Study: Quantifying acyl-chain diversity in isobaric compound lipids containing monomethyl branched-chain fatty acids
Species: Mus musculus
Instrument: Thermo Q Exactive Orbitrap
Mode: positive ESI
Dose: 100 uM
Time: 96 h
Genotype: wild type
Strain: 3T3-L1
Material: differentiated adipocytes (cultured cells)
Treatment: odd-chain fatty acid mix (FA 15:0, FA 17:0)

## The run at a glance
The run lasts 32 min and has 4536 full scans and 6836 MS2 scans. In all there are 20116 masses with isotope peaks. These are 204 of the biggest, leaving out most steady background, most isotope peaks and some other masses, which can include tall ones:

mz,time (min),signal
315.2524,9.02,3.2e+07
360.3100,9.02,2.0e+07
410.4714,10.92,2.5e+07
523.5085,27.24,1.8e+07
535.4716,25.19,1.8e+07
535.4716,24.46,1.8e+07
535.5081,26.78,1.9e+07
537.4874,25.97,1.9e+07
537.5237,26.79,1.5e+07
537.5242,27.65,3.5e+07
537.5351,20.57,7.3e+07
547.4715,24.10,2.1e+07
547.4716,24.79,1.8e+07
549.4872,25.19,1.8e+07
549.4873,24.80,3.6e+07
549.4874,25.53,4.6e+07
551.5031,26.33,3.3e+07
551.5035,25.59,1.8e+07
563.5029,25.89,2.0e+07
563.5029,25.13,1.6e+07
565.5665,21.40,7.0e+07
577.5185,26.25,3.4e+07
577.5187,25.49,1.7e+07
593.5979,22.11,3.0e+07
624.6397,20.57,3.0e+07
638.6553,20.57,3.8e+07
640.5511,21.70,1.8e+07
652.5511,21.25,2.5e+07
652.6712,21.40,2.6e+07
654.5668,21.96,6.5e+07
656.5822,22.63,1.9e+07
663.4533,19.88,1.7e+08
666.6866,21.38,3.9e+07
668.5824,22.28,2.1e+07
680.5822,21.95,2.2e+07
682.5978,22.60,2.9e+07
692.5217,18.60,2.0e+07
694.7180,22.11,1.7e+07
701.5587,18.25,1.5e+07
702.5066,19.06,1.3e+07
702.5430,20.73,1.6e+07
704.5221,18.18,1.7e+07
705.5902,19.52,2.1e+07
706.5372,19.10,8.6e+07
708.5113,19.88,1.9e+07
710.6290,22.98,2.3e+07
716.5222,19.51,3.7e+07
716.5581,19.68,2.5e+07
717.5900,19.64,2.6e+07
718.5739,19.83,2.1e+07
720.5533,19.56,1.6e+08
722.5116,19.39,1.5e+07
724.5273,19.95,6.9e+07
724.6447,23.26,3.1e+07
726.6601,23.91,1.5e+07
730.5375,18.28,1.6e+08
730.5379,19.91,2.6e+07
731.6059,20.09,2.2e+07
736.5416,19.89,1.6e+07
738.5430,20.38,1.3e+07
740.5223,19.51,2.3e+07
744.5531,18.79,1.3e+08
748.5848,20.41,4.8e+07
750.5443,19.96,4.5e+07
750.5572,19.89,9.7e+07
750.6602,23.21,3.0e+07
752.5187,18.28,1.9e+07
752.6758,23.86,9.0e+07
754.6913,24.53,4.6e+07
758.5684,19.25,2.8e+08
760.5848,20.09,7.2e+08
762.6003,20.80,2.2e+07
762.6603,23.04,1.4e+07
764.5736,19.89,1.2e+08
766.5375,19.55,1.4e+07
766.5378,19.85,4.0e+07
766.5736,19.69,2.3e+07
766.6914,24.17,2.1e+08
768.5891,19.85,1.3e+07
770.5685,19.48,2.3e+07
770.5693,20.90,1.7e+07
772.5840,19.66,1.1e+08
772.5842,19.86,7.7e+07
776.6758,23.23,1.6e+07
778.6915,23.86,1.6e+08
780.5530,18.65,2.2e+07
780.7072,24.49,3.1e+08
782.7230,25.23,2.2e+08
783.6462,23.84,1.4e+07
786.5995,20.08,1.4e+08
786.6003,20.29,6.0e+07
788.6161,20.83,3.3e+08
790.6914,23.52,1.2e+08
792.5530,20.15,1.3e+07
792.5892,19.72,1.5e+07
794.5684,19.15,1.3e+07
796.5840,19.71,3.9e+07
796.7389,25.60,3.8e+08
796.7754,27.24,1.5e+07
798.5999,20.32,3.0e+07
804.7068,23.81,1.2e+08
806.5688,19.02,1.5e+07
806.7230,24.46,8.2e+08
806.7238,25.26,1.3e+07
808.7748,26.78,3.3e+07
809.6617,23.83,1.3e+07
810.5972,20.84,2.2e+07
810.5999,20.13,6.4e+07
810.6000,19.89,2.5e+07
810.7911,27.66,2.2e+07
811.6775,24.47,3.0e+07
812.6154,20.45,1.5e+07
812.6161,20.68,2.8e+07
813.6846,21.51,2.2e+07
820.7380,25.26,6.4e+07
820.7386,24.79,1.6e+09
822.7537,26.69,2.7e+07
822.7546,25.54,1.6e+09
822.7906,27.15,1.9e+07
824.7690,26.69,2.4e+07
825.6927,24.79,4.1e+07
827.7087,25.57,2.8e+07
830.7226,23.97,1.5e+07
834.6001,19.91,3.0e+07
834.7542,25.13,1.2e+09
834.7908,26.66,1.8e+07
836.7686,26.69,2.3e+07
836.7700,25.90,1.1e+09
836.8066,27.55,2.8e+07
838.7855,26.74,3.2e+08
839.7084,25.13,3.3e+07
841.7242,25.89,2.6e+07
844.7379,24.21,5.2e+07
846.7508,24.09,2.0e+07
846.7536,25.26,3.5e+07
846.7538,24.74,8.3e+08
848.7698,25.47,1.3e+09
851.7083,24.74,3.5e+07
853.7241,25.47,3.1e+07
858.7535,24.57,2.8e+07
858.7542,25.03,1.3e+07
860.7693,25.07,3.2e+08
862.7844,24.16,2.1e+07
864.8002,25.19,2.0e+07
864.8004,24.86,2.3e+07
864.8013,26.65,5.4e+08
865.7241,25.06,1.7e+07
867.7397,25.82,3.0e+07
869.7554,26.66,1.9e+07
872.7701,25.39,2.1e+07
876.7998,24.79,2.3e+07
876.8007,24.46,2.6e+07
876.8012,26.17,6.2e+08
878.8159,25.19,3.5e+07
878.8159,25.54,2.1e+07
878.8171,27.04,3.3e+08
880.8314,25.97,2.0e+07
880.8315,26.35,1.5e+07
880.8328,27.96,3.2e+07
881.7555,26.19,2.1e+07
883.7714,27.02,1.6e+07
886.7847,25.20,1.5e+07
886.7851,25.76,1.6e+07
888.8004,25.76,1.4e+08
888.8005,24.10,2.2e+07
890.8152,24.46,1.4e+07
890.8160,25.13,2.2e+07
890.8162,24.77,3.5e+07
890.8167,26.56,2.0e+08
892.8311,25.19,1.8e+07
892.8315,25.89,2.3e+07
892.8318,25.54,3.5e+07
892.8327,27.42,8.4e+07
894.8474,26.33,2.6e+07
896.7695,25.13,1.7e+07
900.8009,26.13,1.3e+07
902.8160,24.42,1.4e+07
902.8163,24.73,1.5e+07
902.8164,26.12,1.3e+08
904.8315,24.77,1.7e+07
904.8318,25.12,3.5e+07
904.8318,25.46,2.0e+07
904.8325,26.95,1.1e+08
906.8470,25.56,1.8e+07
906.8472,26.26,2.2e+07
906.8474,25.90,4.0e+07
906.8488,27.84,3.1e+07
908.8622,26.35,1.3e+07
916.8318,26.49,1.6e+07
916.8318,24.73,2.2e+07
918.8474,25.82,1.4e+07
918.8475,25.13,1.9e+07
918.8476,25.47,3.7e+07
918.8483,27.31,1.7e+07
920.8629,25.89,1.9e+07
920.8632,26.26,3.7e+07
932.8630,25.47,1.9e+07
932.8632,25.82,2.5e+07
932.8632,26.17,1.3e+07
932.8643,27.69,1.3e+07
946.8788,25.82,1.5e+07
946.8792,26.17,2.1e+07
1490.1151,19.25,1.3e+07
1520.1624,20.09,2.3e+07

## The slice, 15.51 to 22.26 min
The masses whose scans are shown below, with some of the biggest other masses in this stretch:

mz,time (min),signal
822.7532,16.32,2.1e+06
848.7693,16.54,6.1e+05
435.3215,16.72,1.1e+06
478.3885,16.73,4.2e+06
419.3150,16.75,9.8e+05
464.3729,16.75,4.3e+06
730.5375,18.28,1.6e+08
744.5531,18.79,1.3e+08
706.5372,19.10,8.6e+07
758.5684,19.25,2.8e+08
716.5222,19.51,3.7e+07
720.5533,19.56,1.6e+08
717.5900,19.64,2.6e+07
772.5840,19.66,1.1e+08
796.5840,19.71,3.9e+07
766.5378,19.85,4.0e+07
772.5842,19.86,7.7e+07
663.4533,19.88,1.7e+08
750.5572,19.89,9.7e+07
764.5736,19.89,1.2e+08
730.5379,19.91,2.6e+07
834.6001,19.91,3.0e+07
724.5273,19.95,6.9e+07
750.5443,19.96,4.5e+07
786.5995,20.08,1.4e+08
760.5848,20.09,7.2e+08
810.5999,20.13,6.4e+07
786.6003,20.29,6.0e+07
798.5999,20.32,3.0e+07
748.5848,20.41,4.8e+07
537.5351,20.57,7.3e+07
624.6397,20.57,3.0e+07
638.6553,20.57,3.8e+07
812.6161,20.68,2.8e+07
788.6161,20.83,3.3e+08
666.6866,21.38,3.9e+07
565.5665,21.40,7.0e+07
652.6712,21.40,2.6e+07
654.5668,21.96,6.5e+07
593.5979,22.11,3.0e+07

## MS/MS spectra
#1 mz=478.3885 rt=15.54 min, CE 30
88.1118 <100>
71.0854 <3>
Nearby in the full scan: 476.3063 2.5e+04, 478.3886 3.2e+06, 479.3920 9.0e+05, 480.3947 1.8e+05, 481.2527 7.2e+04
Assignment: The ion is C29H52NO4+. Likely class: Steroids and steroid derivatives.
Annotated peaks:
88.1118 C5H14N+

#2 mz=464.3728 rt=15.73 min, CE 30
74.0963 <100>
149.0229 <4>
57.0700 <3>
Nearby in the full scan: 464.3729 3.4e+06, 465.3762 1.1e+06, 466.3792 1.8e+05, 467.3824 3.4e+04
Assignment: Ion formula probably C28H50NO4+.
Annotated peaks:
74.0963 C4H12N+

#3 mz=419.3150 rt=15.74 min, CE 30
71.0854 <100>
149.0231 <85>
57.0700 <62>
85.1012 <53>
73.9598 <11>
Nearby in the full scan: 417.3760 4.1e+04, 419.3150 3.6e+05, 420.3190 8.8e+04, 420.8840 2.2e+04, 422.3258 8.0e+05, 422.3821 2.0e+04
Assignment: Ion C26H43O4+, likely [M+H]+ of C26H42O4; structure open. Likely class: Benzene and substituted derivatives.
Annotated peaks:
57.0700 C4H9+
71.0854 C5H11+
85.1012 C6H13+
149.0231 C8H5O3+

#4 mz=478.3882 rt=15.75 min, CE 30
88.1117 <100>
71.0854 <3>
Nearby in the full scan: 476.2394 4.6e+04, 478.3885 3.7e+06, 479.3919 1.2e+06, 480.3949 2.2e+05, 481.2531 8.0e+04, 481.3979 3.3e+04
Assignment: Ion formula probably C29H52NO4+.
Annotated peaks:
88.1117 C5H14N+

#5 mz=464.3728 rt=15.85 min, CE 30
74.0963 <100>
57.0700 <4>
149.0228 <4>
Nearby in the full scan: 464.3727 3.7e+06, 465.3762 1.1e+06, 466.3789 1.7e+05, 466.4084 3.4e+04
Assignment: Ion formula probably C28H50NO4+.
Annotated peaks:
57.0700 C4H9+
74.0963 C4H12N+
149.0228 C8H5O3+

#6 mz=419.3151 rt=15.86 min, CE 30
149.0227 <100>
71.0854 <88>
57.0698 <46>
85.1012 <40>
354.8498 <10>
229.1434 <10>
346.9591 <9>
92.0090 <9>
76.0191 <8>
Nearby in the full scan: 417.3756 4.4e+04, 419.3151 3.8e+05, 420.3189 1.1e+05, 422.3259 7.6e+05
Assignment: Ion C26H43O4+, likely [M+H]+ of C26H42O4; structure open. Likely class: Benzene and substituted derivatives.
Annotated peaks:
57.0698 C4H9+
71.0854 C5H11+
85.1012 C6H13+
149.0227 C8H5O3+
229.1434 C12H21O4+

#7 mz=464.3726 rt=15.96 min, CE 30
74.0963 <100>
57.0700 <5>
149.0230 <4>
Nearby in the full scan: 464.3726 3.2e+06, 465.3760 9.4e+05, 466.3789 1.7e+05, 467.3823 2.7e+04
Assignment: Ion formula probably C28H50NO4+.
Annotated peaks:
57.0700 C4H9+
74.0963 C4H12N+
149.0230 C8H5O3+

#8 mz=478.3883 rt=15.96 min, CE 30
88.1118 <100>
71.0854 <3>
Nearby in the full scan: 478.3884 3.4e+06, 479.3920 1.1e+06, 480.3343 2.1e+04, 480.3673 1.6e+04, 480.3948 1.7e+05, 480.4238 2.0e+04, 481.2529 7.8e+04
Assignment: Ion formula probably C29H52NO4+.
Annotated peaks:
88.1118 C5H14N+

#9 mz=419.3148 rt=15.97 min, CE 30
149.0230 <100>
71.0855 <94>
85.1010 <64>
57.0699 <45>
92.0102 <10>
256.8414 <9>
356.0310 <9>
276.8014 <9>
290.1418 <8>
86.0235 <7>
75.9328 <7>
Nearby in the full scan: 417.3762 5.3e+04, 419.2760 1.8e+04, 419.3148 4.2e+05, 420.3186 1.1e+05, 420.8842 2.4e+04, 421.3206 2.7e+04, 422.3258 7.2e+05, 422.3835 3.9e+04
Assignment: Ion C26H43O4+, likely [M+H]+ of C26H42O4; structure open. Likely class: Benzene and substituted derivatives.
Annotated peaks:
57.0699 C4H9+
71.0855 C5H11+
85.1010 C6H13+
149.0230 C8H5O3+

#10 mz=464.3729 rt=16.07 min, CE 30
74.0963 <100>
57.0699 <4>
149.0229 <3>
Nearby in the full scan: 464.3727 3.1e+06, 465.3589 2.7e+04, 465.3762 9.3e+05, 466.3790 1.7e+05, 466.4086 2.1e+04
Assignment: Ion formula probably C28H50NO4+.
Annotated peaks:
57.0699 C4H9+
74.0963 C4H12N+

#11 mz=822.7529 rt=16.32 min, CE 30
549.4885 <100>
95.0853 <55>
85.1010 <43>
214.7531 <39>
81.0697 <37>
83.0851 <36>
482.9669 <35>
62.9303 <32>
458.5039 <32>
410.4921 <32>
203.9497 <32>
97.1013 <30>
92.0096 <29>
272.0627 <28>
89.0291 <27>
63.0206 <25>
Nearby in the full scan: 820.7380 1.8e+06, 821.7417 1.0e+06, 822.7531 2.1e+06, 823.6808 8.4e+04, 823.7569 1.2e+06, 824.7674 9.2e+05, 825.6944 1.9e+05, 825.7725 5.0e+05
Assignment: Ion formula probably C51H100NO6+.
Annotated peaks:
81.0697 C6H9+
83.0851 C6H11+
85.1010 C6H13+
95.0853 C7H11+
97.1013 C7H13+
549.4885 C35H65O4+

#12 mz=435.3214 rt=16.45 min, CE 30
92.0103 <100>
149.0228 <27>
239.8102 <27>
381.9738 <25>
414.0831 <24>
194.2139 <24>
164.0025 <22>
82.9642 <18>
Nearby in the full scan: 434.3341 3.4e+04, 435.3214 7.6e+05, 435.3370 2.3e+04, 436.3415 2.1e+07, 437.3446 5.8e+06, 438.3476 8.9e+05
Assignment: Candidate ion formulas, none certain: C25H43N2O4+, score 0.08.

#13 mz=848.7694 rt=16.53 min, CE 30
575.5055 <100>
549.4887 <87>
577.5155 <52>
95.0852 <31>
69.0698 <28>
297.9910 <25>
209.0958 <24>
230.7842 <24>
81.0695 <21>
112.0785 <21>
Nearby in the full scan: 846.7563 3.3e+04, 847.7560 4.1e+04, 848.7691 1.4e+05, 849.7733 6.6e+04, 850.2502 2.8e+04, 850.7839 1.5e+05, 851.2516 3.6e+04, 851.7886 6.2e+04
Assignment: [M+NH4]+ of TG 50:2, C53H98O6 (rule-based lipid annotation).
Annotated peaks:
69.0698 C5H9+
81.0695 C6H9+
95.0852 C7H11+
209.0958 C15H13O+

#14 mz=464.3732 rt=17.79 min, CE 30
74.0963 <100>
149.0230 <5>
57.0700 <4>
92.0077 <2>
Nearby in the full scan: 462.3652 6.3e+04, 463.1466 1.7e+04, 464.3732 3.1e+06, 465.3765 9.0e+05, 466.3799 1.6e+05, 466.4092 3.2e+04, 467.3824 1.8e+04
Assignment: Ion formula probably C28H50NO4+.
Annotated peaks:
57.0700 C4H9+
74.0963 C4H12N+
149.0230 C8H5O3+

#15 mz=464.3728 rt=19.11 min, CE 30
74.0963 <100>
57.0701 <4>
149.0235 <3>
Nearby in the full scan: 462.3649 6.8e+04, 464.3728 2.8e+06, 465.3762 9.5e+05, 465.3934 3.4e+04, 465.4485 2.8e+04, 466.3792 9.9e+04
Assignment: Ion formula probably C28H50NO4+.
Annotated peaks:
57.0701 C4H9+
74.0963 C4H12N+

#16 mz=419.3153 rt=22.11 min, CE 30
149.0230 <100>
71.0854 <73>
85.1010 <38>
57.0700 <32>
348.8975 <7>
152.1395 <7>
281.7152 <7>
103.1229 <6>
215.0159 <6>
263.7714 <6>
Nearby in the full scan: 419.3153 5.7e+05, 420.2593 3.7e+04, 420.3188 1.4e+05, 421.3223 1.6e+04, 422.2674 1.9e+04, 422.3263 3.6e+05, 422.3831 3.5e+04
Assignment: Ion C26H43O4+, likely [M+H]+ of C26H42O4; structure open. Likely class: Benzene and substituted derivatives.
Annotated peaks:
57.0700 C4H9+
71.0854 C5H11+
85.1010 C6H13+
149.0230 C8H5O3+

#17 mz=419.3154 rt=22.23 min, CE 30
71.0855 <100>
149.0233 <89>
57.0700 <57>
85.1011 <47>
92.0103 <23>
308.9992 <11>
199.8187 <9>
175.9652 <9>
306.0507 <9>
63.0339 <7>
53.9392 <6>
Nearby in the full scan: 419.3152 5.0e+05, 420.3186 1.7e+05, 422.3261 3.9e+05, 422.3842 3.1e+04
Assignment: Ion C26H43O4+, likely [M+H]+ of C26H42O4; structure open. Likely class: Benzene and substituted derivatives.
Annotated peaks:
57.0700 C4H9+
71.0855 C5H11+
85.1011 C6H13+
149.0233 C8H5O3+

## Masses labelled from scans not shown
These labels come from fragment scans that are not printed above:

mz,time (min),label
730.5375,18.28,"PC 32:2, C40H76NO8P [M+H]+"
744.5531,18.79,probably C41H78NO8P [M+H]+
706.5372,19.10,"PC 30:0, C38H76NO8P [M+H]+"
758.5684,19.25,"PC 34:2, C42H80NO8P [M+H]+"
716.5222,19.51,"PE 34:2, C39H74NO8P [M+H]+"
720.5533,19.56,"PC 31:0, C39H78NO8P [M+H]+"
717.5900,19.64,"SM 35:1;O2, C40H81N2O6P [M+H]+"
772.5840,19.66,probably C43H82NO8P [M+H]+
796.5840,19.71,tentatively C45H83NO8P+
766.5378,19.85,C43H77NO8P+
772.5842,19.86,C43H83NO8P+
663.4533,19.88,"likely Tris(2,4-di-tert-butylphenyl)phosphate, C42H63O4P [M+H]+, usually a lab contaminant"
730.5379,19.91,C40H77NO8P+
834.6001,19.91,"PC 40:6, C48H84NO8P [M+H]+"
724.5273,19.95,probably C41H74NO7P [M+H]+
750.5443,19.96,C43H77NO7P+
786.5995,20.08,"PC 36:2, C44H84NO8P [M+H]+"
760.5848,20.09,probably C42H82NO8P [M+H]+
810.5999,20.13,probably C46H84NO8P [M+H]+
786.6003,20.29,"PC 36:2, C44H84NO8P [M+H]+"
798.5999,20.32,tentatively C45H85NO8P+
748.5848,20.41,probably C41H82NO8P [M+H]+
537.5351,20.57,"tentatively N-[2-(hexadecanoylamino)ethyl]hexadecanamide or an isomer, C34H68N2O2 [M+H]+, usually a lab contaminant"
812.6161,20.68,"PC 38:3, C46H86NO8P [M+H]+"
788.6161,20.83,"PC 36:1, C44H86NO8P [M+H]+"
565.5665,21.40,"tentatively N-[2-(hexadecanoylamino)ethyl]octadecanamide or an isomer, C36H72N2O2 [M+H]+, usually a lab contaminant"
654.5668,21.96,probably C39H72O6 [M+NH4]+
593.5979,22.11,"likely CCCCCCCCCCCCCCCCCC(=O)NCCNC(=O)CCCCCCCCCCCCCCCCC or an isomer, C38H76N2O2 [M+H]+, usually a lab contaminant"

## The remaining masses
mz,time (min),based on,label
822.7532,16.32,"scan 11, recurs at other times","tentatively C51H100NO6+ (perhaps background, or a peak's tail)"
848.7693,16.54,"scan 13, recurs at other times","TG 50:2, C53H98O6 [M+NH4]+ (perhaps background, or a peak's tail)"
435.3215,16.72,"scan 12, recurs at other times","no label (perhaps background, or a peak's tail)"
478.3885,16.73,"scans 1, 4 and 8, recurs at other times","C29H52NO4+ (perhaps background, or a peak's tail)"
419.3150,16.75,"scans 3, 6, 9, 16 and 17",probably C26H42O4 [M+H]+
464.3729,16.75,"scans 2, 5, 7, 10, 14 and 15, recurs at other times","tentatively C28H50NO4+ (perhaps background, or a peak's tail)"
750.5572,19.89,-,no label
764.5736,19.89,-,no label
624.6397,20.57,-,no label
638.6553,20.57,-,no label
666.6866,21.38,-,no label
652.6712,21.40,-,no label